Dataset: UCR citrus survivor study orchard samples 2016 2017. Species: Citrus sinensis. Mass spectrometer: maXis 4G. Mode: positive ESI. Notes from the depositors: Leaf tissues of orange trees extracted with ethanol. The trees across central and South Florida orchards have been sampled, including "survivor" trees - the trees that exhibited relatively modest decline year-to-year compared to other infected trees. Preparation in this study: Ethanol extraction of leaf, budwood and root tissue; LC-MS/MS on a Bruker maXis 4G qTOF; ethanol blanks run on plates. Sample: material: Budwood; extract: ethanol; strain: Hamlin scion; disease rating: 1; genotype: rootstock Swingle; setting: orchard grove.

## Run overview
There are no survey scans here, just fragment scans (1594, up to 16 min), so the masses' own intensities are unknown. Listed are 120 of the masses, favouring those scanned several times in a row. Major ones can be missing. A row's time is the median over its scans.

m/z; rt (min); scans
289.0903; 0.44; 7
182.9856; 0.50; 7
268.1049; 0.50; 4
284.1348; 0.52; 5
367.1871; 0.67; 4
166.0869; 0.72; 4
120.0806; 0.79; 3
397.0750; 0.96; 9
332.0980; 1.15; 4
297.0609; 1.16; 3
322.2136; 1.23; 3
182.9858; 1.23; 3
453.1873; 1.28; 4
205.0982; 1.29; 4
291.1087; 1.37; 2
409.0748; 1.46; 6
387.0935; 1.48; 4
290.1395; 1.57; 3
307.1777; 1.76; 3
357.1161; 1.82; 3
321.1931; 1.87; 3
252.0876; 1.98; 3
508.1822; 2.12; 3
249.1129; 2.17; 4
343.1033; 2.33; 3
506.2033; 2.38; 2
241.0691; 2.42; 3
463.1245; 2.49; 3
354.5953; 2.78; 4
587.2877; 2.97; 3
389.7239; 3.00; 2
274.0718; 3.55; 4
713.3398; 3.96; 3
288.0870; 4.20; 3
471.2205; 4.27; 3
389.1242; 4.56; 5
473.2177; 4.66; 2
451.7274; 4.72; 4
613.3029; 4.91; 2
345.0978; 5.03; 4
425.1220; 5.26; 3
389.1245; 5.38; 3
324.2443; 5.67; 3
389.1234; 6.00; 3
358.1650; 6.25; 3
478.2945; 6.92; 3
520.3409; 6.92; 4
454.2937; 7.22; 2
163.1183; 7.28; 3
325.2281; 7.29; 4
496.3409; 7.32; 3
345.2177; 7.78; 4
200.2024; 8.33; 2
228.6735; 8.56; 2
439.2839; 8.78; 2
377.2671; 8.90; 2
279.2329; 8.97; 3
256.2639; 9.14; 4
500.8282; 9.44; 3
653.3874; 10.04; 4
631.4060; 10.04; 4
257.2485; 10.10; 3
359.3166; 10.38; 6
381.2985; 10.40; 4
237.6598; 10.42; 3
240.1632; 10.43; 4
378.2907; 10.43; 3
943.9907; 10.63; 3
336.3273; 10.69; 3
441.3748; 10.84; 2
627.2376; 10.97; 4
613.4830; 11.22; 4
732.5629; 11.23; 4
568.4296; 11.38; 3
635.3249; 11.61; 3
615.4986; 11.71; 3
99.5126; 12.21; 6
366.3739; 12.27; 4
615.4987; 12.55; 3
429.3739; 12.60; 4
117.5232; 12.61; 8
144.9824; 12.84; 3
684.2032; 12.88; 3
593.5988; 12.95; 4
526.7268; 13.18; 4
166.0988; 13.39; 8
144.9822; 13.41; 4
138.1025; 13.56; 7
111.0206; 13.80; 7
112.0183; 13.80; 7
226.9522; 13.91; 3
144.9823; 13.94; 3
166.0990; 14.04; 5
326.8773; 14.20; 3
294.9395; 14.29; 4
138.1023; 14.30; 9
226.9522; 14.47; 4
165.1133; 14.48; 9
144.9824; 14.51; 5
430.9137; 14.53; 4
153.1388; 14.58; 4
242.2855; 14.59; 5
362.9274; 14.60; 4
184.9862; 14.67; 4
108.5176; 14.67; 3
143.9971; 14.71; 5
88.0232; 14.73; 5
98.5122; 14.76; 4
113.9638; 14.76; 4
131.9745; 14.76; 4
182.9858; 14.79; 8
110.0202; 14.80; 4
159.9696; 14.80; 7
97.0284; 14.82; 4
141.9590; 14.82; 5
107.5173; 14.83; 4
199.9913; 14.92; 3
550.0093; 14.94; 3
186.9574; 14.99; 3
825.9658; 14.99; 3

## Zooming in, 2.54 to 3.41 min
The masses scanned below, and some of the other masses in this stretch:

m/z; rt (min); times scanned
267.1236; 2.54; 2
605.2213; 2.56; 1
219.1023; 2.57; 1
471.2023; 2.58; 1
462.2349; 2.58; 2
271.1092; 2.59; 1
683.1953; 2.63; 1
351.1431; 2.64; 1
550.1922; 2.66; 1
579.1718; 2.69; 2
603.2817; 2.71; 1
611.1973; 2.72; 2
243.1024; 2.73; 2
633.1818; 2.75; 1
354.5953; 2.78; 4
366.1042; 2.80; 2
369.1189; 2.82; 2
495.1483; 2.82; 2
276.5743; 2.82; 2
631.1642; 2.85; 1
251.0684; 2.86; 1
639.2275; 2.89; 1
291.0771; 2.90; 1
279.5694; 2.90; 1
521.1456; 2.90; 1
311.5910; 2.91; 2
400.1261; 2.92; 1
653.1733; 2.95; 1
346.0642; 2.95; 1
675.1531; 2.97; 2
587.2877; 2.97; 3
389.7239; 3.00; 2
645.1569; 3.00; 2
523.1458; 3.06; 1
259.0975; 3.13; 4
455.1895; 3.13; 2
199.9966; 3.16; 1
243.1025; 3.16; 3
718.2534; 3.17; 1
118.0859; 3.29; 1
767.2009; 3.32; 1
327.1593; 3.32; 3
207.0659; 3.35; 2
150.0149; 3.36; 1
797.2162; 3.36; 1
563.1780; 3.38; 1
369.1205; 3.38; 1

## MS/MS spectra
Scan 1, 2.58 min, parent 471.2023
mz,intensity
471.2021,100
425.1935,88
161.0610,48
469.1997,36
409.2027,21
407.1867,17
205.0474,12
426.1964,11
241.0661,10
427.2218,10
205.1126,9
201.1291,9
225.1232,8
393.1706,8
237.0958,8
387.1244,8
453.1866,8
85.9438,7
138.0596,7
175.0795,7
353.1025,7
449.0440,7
Tentatively Limonin, CC1(C)OC2CC(=O)OCC23C1CC(=O)C1(C)C3CCC2(C)C(c3ccoc3)OC(=O)C3OC321 (C26H30O8, [M+H]+). Estimated probability 0.57.
Peak formulas, by exact mass: 425.1935 = C25H29O6+ (loss of CH2O2); 409.2027 = C25H29O5+ (loss of CH2O3); 407.1867 = C25H27O5+ (loss of CH2O2 + H2O); 393.1706 = C24H25O5+ (loss of C2H6O3); 387.1244 = C24H19O5+; 353.1025 = C20H17O6+; 237.0958 = C9H17O7+; 201.1291 = C14H17O+; 161.0610 = C10H9O2+
Structure candidates for C26H30O8 [M+H]+, most likely first: Limonin, CC1(C)OC2CC(=O)OCC23C1CC(=O)C1(C)C3CCC2(C)C(c3ccoc3)OC(=O)C3OC321, p=0.57; CC1(C)OC2CC(=O)OCC23C1CC(=O)C1(C)C3CCC2(C)C(c3ccco3)OC(=O)C3OC321, p=0.12; CC(C)(O)C1CC(=O)C2(C)C3C(CC4(C)C(c5ccoc5)OC(=O)C5OC542)OC(=O)C=CC13C, p=0.05; CC1(O)CC2CC(=O)OCC23C1CC(=O)C1(C)C3CCC2(C)C(c3ccoc3)OC(=O)C3OC321, p=0.05; CC1(C)OC2CCC(=O)OC23C1CC(=O)C1(C)C3CCC2(C)C(c3ccoc3)OC(=O)C3OC321, p=0.04; something else, p=0.17

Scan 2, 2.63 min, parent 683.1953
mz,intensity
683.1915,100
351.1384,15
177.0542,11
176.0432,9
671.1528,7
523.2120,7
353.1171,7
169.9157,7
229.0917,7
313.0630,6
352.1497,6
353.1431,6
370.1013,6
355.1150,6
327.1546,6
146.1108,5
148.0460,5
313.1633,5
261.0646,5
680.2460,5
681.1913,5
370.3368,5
Best ion formula, uncertain: C32H36NaO15+. A better scan would help confirm this. Estimated probability 0.81.
Peak formulas, by exact mass: 683.1915 = C32H36NaO15+ precursor; 327.1546 = C18H24NaO4+; 229.0917 = C7H17O8+; 177.0542 = C10H9O3+

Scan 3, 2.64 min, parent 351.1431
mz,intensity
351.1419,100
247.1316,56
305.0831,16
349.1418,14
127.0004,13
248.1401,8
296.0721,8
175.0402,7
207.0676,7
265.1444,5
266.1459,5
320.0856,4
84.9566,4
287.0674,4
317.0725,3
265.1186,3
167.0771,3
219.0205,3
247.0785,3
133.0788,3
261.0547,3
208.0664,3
Best ion formula, uncertain: C16H24NaO7+. A better scan would help confirm this. Estimated probability 0.79.
Peak formulas, by exact mass: 351.1419 = C16H24NaO7+ precursor; 265.1444 = C15H21O4+ (loss of CH3NaO3); 247.0785 = C8H16NaO7+; 175.0402 = C10H7O3+; 127.0004 = C3H4NaO4+

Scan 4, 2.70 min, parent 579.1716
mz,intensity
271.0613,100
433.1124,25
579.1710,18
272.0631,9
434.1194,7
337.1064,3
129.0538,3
Tentatively Isorhoifolin, CC1OC(OCC2OC(Oc3cc(O)c4c(=O)cc(-c5ccc(O)cc5)oc4c3)C(O)C(O)C2O)C(O)C(O)C1O or a related isomer (C27H30O14, [M+H]+). Estimated probability 0.67.
Peak formulas, by exact mass: 579.1710 = C27H31O14+ precursor; 433.1124 = C21H21O10+; 271.0613 = C15H11O5+

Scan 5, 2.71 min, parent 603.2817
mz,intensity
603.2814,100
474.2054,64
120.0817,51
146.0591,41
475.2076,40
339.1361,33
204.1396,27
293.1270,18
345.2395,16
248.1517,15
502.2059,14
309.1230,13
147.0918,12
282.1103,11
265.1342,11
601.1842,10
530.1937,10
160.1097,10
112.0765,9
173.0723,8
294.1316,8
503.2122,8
Likely formula C33H38N4O7 ([M+H]+, ion C33H39N4O7+). Estimated probability 0.80.
Peak formulas, by exact mass: 603.2814 = C33H39N4O7+ precursor; 530.1937 = C29H28N3O7+ (loss of C4H11N); 503.2122 = C31H27N4O3+; 475.2076 = C29H31O6+; 309.1230 = C18H17N2O3+; 265.1342 = C17H17N2O+; 204.1396 = C13H18NO+; 173.0723 = C10H9N2O+; 147.0918 = C9H11N2+; 120.0817 = C8H10N+; 112.0765 = C6H10NO+

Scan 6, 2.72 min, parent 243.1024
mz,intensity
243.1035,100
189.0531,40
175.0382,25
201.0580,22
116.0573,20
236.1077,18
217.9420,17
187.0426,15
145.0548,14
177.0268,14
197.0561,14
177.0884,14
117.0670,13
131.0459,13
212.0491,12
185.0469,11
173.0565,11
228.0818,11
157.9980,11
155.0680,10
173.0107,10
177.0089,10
Best ion formula, uncertain: C15H15O3+. Much of the strong signal is not assigned to this ion.

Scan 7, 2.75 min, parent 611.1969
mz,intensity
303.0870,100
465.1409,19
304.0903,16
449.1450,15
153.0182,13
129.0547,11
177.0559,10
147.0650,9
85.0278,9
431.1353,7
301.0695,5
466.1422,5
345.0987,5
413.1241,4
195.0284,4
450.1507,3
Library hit: Hesperidin; C28H34O15; [M+H]+; COc1ccc(C2CC(=O)c3c(O)cc(OC4OC(COC5OC(C)C(O)C(O)C5O)C(O)C(O)C4O)cc3O2)cc1O. Could also be 7-[(2-O-alpha-L-Rhamnopyranosyl-beta-D-glucopyranosyl)oxy]-4',5-dihydroxy-3'-methoxyflavanone (COc1cc(C2CC(=O)c3c(O)cc(OC4OC(CO)C(O)C(O)C4OC4OC(C)C(O)C(O)C4O)cc3O2)ccc1O). Compound class: Flavonoids.
Peak formulas, by exact mass: 465.1409 = C22H25O11+; 449.1450 = C22H25O10+; 431.1353 = C22H23O9+; 413.1241 = C22H21O8+; 345.0987 = C18H17O7+; 303.0870 = C16H15O6+; 195.0284 = C9H7O5+; 177.0559 = C10H9O3+; 153.0182 = C7H5O4+; 147.0650 = C6H11O4+; 129.0547 = C6H9O3+; 85.0278 = C4H5O2+

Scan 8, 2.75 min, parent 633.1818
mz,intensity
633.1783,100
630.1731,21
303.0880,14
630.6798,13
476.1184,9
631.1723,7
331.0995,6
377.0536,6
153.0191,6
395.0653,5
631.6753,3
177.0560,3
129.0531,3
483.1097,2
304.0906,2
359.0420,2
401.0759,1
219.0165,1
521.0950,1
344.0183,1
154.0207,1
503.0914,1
Comes out with scan 7, and the two masses fit one molecule, C28H34O15, as [M+H]+ there and [M+Na]+ here. So this ion is probably C28H34NaO15+.
Peak formulas, by exact mass: 303.0880 = C16H15O6+; 177.0560 = C10H9O3+; 153.0191 = C7H5O4+; 129.0531 = C4H10NaO3+

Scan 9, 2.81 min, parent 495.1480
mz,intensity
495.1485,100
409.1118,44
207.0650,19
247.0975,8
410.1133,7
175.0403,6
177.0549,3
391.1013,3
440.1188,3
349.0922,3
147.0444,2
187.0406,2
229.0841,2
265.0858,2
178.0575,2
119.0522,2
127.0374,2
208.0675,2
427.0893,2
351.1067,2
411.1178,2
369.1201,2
Likely COc1cc(C=CC(=O)OCC2OC(OC(C)(C)C(=O)O)C(O)C(O)C2O)cc(OC)c1O or a close isomer (C21H28O12, [M+Na]+). Estimated probability 0.72. Likely class: Cinnamic acids and derivatives.
Peak formulas, by exact mass: 495.1485 = C21H28NaO12+ precursor; 247.0975 = C14H15O4+; 207.0650 = C11H11O4+; 187.0406 = C11H7O3+; 177.0549 = C10H9O3+; 175.0403 = C10H7O3+; 147.0444 = C9H7O2+; 127.0374 = C4H8NaO3+

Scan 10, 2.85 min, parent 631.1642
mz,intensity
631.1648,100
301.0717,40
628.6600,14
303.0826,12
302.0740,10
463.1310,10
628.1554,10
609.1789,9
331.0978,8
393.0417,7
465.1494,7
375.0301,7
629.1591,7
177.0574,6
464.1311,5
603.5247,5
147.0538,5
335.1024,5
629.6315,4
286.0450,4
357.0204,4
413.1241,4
Best ion formula, uncertain: C28H32NaO15+. Estimated probability 0.84. Likely class: Flavonoids.
Peak formulas, by exact mass: 631.1648 = C28H32NaO15+ precursor; 465.1494 = C24H26NaO8+; 393.0417 = C15H14NaO11+; 375.0301 = C15H12NaO10+; 357.0204 = C15H10NaO9+; 301.0717 = C16H13O6+
Structure candidates for C28H32O15 [M+Na]+, most likely first: COc1ccc(-c2cc(=O)c3c(O)cc(OC4OC(COC5OC(C)C(O)C(O)C5O)C(O)C(O)C4O)c(O)c3o2)cc1, p=0.06; COc1ccc(-c2cc(=O)c3c(O)cc(OC4OCC(O)(COC5OC(C)C(O)C(O)C5O)C(O)C4O)cc3o2)cc1O, p=0.04; Diosmin, COc1ccc(-c2cc(=O)c3c(O)cc(OC4OC(COC5OC(C)C(O)C(O)C5O)C(O)C(O)C4O)cc3o2)cc1O, p=0.03; something else, p=0.87

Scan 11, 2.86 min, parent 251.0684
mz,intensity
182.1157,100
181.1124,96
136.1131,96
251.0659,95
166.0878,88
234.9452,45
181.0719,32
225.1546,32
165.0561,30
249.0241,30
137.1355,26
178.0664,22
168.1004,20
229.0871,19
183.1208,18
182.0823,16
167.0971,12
The ion is C14H12NaO3+. This ion alone may not settle the call.

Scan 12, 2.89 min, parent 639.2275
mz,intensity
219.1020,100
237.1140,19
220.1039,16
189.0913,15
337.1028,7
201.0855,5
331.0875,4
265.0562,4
Best ion formula, uncertain: C30H39O15+. Estimated probability 0.84. Likely class: Lignan glycosides.
Peak formulas, by exact mass: 237.1140 = C13H17O4+; 219.1020 = C13H15O3+; 189.0913 = C12H13O2+

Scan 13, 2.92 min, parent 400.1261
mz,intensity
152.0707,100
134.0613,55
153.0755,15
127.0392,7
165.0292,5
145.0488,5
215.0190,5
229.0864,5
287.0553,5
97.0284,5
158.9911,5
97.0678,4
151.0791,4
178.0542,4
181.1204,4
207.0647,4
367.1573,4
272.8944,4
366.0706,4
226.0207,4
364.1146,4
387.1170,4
Likely formula C17H21NO10 ([M+H]+, ion C17H22NO10+). A better scan would help confirm this. Estimated probability 0.74.
Peak formulas, by exact mass: 287.0553 = C15H11O6+; 229.0864 = C14H13O3+; 215.0190 = C8H7O7+; 152.0707 = C8H10NO2+; 145.0488 = C6H9O4+; 134.0613 = C8H8NO+; 127.0392 = C6H7O3+; 97.0284 = C5H5O2+

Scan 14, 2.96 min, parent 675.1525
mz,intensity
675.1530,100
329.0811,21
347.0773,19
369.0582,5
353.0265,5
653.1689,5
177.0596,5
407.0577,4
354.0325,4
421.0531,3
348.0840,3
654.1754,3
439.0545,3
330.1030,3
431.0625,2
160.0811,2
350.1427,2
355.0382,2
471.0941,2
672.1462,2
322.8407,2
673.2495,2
Tentatively COc1cc(-c2oc3c(OC)c(O)cc(O)c3c(=O)c2OC2OC(COC(=O)CC(C)(O)CC(=O)O)C(O)C(O)C2O)ccc1O or a related isomer (C29H32O17, [M+Na]+). Estimated probability 0.51.
Peak formulas, by exact mass: 675.1530 = C29H32NaO17+ precursor; 439.0545 = C18H15O13+; 421.0531 = C20H14NaO9+; 347.0773 = C17H15O8+
Structure candidates for C29H32O17 [M+Na]+, most likely first: COc1cc(-c2oc3c(OC)c(O)cc(O)c3c(=O)c2OC2OC(COC(=O)CC(C)(O)CC(=O)O)C(O)C(O)C2O)ccc1O, p=0.35; something else, p=0.65

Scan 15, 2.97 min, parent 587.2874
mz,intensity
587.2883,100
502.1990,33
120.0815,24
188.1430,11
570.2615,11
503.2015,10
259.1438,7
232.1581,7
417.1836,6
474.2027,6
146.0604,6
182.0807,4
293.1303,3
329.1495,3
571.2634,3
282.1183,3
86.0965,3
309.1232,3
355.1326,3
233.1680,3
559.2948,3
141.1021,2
Likely formula C33H38N4O6 ([M+H]+, ion C33H39N4O6+). Estimated probability 0.87. Likely class: Carboxylic acids and derivatives.
Peak formulas, by exact mass: 587.2883 = C33H39N4O6+ precursor; 570.2615 = C33H36N3O6+ (loss of NH3); 559.2948 = C32H39N4O5+ (loss of CO); 502.1990 = C28H28N3O6+ (loss of C5H11N); 355.1326 = C24H19O3+; 329.1495 = C18H21N2O4+; 309.1232 = C18H17N2O3+; 259.1438 = C15H19N2O2+; 188.1430 = C13H18N+; 182.0807 = C9H12NO3+; 146.0604 = C9H8NO+; 141.1021 = C7H13N2O+; 120.0815 = C8H10N+; 86.0965 = C5H12N+

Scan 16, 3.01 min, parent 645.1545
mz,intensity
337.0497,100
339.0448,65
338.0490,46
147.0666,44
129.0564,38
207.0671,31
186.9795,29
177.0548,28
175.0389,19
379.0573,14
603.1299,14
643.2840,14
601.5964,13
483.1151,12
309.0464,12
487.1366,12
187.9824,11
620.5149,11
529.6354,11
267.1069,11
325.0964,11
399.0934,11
Likely formula C28H33ClO15 ([M+H]+, ion C28H34ClO15+). A better scan would help confirm this. Estimated probability 0.88.
Peak formulas, by exact mass: 487.1366 = C22H28ClO10+; 379.0573 = C18H16ClO7+; 325.0964 = C20H18ClO2+; 267.1069 = C10H19O8+; 207.0671 = C11H11O4+; 186.9795 = C7H4ClO4+; 177.0548 = C10H9O3+; 175.0389 = C10H7O3+; 147.0666 = C6H11O4+

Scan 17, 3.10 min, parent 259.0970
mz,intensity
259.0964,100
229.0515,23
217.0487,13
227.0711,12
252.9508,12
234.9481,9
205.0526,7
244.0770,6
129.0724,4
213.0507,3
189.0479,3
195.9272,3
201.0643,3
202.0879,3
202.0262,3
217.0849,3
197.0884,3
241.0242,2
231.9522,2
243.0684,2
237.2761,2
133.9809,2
The ion is C15H15O4+.

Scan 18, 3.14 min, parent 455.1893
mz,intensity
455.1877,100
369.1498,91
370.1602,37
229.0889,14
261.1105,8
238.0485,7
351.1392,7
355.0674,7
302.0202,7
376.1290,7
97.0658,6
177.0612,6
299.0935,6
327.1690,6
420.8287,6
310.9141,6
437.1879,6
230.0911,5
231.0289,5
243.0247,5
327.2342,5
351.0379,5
Likely formula C20H32O10 ([M+Na]+, ion C20H32NaO10+). A better scan would help confirm this. Estimated probability 0.71.
Peak formulas, by exact mass: 455.1877 = C20H32NaO10+ precursor; 369.1498 = C16H26NaO8+ (loss of C4H6O2); 351.1392 = C16H24NaO7+; 299.0935 = C17H15O5+; 261.1105 = C13H18NaO4+; 231.0289 = C12H7O5+; 97.0658 = C6H9O+

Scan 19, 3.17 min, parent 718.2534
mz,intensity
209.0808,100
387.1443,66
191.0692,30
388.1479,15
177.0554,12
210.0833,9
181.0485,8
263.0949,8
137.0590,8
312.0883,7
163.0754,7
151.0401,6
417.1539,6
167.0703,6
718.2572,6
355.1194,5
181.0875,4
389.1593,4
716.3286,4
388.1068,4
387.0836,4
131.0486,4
Ranked ion formulas (unconfirmed): C31H44NO18+ 0.35.

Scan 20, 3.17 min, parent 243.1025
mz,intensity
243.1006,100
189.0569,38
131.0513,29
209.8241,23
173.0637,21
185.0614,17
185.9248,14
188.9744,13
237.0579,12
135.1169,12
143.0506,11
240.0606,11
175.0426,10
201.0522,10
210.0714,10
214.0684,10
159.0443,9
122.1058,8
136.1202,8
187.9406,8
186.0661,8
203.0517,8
The ion is C15H15O3+. A better scan would help confirm this. Much of the strong signal is not assigned to this ion.

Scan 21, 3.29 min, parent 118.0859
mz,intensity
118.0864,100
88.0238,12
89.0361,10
Best ion formula, uncertain: C5H12NO2+. A better scan would help confirm this.

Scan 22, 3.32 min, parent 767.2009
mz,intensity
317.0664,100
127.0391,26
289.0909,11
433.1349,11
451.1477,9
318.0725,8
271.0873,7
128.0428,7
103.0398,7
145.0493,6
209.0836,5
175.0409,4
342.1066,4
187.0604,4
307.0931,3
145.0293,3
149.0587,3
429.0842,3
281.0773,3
Best ion formula, uncertain: C34H39O20+. Estimated probability 0.67.
Peak formulas, by exact mass: 451.1477 = C18H27O13+; 433.1349 = C18H25O12+; 317.0664 = C16H13O7+; 289.0909 = C12H17O8+; 145.0493 = C6H9O4+; 127.0391 = C6H7O3+; 103.0398 = C4H7O3+

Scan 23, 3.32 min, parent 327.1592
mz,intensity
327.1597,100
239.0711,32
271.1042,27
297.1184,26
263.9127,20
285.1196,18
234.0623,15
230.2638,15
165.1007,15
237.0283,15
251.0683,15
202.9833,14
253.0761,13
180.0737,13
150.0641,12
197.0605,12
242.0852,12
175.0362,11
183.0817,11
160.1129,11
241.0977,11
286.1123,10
Best ion formula, uncertain: C20H23O4+. Much of the strong signal is not assigned to this ion.

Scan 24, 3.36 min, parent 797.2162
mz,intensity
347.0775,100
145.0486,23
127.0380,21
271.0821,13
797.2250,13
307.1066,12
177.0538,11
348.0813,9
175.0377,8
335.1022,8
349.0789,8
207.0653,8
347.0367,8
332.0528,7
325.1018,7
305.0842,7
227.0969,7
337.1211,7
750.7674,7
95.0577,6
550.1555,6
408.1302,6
Best ion formula, uncertain: C35H41O21+. Estimated probability 0.58.
Peak formulas, by exact mass: 349.0789 = C13H17O11+; 347.0775 = C17H15O8+; 337.1211 = C24H17O2+; 271.0821 = C12H15O7+; 207.0653 = C11H11O4+; 177.0538 = C10H9O3+; 175.0377 = C10H7O3+; 145.0486 = C6H9O4+; 127.0380 = C6H7O3+

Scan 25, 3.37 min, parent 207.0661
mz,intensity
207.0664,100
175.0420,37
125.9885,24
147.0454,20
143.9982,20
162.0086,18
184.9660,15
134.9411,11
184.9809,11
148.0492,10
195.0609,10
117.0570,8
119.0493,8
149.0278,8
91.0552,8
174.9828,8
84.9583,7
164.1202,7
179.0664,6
Best ion formula, uncertain: C11H11O4+. Much of the strong signal is not assigned to this ion.

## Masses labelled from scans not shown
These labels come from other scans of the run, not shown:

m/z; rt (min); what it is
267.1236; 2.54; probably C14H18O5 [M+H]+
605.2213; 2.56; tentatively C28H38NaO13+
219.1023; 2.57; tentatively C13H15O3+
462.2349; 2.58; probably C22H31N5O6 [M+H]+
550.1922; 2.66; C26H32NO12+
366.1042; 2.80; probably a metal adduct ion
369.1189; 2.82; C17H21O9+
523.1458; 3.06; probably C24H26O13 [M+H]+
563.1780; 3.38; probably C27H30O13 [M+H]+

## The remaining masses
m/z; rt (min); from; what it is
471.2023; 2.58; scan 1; tentatively Limonin, C26H30O8 [M+H]+
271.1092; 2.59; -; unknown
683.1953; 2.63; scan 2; tentatively C32H36NaO15+
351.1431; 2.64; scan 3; tentatively C16H24NaO7+
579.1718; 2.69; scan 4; tentatively Isorhoifolin or an isomer, C27H30O14 [M+H]+
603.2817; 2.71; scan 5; probably C33H38N4O7 [M+H]+
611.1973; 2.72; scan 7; putatively Hesperidin or an isomer, C28H34O15 [M+H]+
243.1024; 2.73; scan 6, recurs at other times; tentatively C15H15O3+ (the spectrum may be mixed) (perhaps background, or a peak's tail)
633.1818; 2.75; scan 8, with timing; probably [M+Na]+ of the molecule that gives 611.1973 (putatively Hesperidin or an isomer)
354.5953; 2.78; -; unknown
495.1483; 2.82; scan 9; likely COc1cc(C=CC(=O)OCC2OC(OC(C)(C)C(=O)O)C(O)C(O)C2O)cc(OC)c1O or an isomer, C21H28O12 [M+Na]+
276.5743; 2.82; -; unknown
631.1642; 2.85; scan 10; tentatively C28H32NaO15+
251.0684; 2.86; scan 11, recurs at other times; probably C14H12NaO3+ (perhaps background, or a peak's tail)
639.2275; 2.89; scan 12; tentatively C30H39O15+
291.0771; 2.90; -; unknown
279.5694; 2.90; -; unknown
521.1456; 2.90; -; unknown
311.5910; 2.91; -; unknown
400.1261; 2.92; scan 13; probably C17H21NO10 [M+H]+
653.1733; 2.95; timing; probably [M+H]+ of the molecule that gives 675.1531 (C29H32O17)
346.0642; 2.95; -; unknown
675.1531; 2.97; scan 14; tentatively COc1cc(-c2oc3c(OC)c(O)cc(O)c3c(=O)c2OC2OC(COC(=O)CC(C)(O)CC(=O)O)C(O)C(O)C2O)ccc1O or an isomer, C29H32O17 [M+Na]+
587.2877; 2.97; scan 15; probably C33H38N4O6 [M+H]+
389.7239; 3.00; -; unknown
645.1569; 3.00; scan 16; probably C28H33ClO15 [M+H]+
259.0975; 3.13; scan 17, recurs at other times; probably C15H15O4+ (perhaps background, or a peak's tail)
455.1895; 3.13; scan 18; probably C20H32O10 [M+Na]+
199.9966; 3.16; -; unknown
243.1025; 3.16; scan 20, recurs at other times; probably C15H15O3+ (the spectrum may be mixed) (perhaps background, or a peak's tail)
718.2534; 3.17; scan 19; unknown
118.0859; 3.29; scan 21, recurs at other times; tentatively C5H12NO2+ (perhaps background, or a peak's tail)
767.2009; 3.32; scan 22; tentatively C34H39O20+
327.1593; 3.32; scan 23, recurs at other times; tentatively C20H23O4+ (the spectrum may be mixed) (perhaps background, or a peak's tail)
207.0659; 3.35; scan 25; tentatively C11H11O4+ (the spectrum may be mixed)
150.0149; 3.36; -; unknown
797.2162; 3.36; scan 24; tentatively C35H41O21+
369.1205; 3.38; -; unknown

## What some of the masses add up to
- At 2.72 min, 2 masses probably come from one molecule, putatively Hesperidin or an isomer (C28H34O15): 611.1973 [M+H]+ and 633.1818 [M+Na]+.
- At 2.97 min, 2 masses probably come from one molecule, tentatively COc1cc(-c2oc3c(OC)c(O)cc(O)c3c(=O)c2OC2OC(COC(=O)CC(C)(O)CC(=O)O)C(O)C(O)C2O)ccc1O or an isomer (C29H32O17): 675.1531 [M+Na]+ and 653.1733 [M+H]+.